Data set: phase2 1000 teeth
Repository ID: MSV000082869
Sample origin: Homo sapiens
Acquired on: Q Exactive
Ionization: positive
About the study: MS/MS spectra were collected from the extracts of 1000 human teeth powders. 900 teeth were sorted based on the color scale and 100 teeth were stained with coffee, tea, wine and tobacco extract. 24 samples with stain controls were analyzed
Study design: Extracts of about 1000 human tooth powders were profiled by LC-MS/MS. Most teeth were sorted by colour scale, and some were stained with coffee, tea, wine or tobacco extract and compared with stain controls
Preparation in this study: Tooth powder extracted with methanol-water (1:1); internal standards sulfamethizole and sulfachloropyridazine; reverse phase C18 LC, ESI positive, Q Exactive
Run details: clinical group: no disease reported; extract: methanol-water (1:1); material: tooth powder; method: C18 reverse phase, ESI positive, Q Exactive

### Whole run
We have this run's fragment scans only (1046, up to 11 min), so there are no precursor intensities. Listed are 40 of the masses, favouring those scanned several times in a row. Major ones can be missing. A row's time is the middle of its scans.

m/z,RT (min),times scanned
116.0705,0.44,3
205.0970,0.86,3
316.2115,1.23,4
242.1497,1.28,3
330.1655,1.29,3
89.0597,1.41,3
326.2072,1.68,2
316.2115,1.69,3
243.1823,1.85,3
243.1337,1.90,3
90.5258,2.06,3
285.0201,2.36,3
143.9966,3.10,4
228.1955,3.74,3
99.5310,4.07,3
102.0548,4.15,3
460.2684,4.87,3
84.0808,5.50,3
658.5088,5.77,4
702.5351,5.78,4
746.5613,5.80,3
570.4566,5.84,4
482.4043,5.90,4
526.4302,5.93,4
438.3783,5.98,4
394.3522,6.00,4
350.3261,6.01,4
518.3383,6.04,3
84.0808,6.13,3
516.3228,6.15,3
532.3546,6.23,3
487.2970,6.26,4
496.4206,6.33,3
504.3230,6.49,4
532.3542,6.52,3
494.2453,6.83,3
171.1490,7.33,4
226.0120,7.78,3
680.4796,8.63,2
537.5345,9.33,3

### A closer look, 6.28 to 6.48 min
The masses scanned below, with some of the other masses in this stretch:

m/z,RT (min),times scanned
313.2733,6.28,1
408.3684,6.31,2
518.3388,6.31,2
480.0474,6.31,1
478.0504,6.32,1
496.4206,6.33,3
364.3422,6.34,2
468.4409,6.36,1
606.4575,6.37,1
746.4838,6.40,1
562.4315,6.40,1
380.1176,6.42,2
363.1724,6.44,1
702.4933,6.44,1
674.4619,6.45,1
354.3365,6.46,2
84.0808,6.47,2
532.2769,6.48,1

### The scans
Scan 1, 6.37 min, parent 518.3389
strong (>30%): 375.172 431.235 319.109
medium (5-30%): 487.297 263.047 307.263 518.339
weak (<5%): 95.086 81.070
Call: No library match. Candidate ion formulas, none certain: C30H49NO4P+ 0.39. Losses from the precursor: CH5N to 487.297.

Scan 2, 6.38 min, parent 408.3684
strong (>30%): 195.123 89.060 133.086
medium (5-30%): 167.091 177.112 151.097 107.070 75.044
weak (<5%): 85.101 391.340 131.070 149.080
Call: [M+NH4]+ of C22H46O5; a weak lead is 2-[2-[2-(2-tetradecoxyethoxy)ethoxy]ethoxy]ethanol, CCCCCCCCCCCCCCOCCOCCOCCOCCO or something close to it. Likely class: Organooxygen compounds.
Peak formulas, by exact mass: 75.044: C3H7O2+; 107.070: C4H11O3+; 151.097: C6H15O4+; 167.091: C6H15O5+; 195.123: C8H19O5+

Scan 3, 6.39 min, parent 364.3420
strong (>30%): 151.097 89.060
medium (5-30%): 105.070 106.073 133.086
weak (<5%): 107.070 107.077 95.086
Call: [M+NH4]+ of C20H42O4; a weak lead is 2-[2-(2-tetradecoxyethoxy)ethoxy]ethanol, CCCCCCCCCCCCCCOCCOCCOCCO or something close to it. Likely class: Organooxygen compounds.
Peak formulas, by exact mass: 105.070: C8H9+; 107.070: C4H11O3+; 151.097: C6H15O4+

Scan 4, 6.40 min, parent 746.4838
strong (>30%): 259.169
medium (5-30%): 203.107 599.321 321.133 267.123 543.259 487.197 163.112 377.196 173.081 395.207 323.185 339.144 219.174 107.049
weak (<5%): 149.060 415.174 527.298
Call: C42H68NO10+; most likely C42H64O10 as [M+NH4]+. No structure assigned.
Chance of each structure for C42H64O10 [M+NH4]+: CC(C)(C)c1cc(CCC(=O)OCC(CO)(COCCC(=O)O)COC(=O)CCc2cc(C(C)(C)C)c(O)c(C(C)(C)C)c2)cc(C(C)(C)C)c1O (in silico) 7%; CC(C)(C)c1cc(CCC(=O)OCC(CO)(COC(=O)CCO)COC(=O)CCc2cc(C(C)(C)C)c(O)c(C(C)(C)C)c2)cc(C(C)(C)C)c1O (in silico) 5%; other 88%
Peak formulas, by exact mass: 107.049: C7H7O+; 149.060: C9H9O2+; 163.112: C11H15O+; 173.081: C8H13O4+; 203.107: C13H15O2+; 219.174: C15H23O+; 259.169: C17H23O2+; 267.123: C14H19O5+; 321.133: C17H21O6+; 323.185: C18H27O5+; 339.144: C17H23O7+; 377.196: C21H29O6+; 395.207: C21H31O7+; 415.174: C23H27O7+

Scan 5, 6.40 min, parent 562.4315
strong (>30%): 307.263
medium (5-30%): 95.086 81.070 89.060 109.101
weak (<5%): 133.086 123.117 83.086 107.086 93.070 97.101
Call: [M+NH4]+ of C30H56O8; a weak lead is CCCCCC=CCC=CCCCCCCCC(=O)OCCOCCOCCOCCOCCOCCO or something close to it. Likely class: Fatty Acyls.
Peak formulas, by exact mass: 81.070: C6H9+; 95.086: C7H11+; 109.101: C8H13+; 307.263: C20H35O2+

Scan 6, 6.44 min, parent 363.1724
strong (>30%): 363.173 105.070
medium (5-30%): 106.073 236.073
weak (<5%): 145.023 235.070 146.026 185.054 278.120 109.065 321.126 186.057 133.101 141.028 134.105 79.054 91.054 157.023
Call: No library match. Candidate ion formulas, none certain: C19H27N2O3S+ 0.13. Small ions: 105.070 C8H9+.

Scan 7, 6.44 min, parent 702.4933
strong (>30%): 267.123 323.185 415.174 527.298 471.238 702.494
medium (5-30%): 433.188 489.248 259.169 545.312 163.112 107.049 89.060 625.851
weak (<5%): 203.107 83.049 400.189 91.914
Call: [M+NH4]+ of C41H64O8; a weak lead is COCC(COC)(COC(=O)CCc1cc(C(C)(C)C)c(O)c(C(C)(C)C)c1)COC(=O)CCc1cc(C(C)(C)C)c(O)c(C(C)(C)C)c1 or something close to it.
Peak formulas, by exact mass: 83.049: C5H7O+; 107.049: C7H7O+; 163.112: C11H15O+; 203.107: C13H15O2+; 259.169: C17H23O2+; 267.123: C14H19O5+; 323.185: C18H27O5+; 489.248: C27H37O8+; 545.312: C31H45O8+; 702.494: C41H68NO8+ precursor

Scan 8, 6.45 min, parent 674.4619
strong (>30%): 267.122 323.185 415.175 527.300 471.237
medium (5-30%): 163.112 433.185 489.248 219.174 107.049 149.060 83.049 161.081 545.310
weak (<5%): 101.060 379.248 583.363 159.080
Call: Likely CC(C)(C)c1cc(CCC(=O)OCC(CO)(CO)COC(=O)CCc2cc(C(C)(C)C)c(O)c(C(C)(C)C)c2)cc(C(C)(C)C)c1O (C39H60O8, [M+NH4]+). Likely class: Benzene and substituted derivatives.
Chance of each structure for C39H60O8 [M+NH4]+: CC(C)(C)c1cc(CCC(=O)OCC(CO)(CO)COC(=O)CCc2cc(C(C)(C)C)c(O)c(C(C)(C)C)c2)cc(C(C)(C)C)c1O 77%; other 23%
Peak formulas, by exact mass: 83.049: C5H7O+; 101.060: C5H9O2+; 107.049: C7H7O+ hydroxybenzyl; 149.060: C9H9O2+; 161.081: C7H13O4+; 163.112: C11H15O+; 219.174: C15H23O+ (*Cc1cc(C(C)(C)C)c(O)c(C(C)(C)C)c1); 267.122: C14H19O5+; 323.185: C18H27O5+; 379.248: C22H35O5+; 433.185: C23H29O8+; 489.248: C27H37O8+; 545.310: C31H45O8+

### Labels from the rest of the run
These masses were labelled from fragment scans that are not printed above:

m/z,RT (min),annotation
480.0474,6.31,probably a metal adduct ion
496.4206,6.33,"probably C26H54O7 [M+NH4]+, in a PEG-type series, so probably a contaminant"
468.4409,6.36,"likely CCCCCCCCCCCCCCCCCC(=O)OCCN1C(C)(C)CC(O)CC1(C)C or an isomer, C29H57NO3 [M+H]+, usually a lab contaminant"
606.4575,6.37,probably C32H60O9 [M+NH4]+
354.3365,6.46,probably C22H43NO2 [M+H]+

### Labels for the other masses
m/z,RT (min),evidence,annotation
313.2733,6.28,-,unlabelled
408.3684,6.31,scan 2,"tentatively 2-[2-[2-(2-tetradecoxyethoxy)ethoxy]ethoxy]ethanol or an isomer, C22H46O5 [M+NH4]+, usually a lab contaminant"
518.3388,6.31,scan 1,unlabelled
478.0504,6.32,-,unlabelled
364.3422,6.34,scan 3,"tentatively 2-[2-(2-tetradecoxyethoxy)ethoxy]ethanol or an isomer, C20H42O4 [M+NH4]+, usually a lab contaminant"
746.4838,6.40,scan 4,probably C42H64O10 [M+NH4]+
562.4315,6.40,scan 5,"tentatively CCCCCC=CCC=CCCCCCCCC(=O)OCCOCCOCCOCCOCCOCCO or an isomer, C30H56O8 [M+NH4]+, usually a lab contaminant"
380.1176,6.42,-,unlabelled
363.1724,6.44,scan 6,unlabelled
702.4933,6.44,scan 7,"tentatively COCC(COC)(COC(=O)CCc1cc(C(C)(C)C)c(O)c(C(C)(C)C)c1)COC(=O)CCc1cc(C(C)(C)C)c(O)c(C(C)(C)C)c1 or an isomer, C41H64O8 [M+NH4]+, usually a lab contaminant"
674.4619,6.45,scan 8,"likely CC(C)(C)c1cc(CCC(=O)OCC(CO)(CO)COC(=O)CCc2cc(C(C)(C)C)c(O)c(C(C)(C)C)c2)cc(C(C)(C)C)c1O, C39H60O8 [M+NH4]+, usually a lab contaminant"
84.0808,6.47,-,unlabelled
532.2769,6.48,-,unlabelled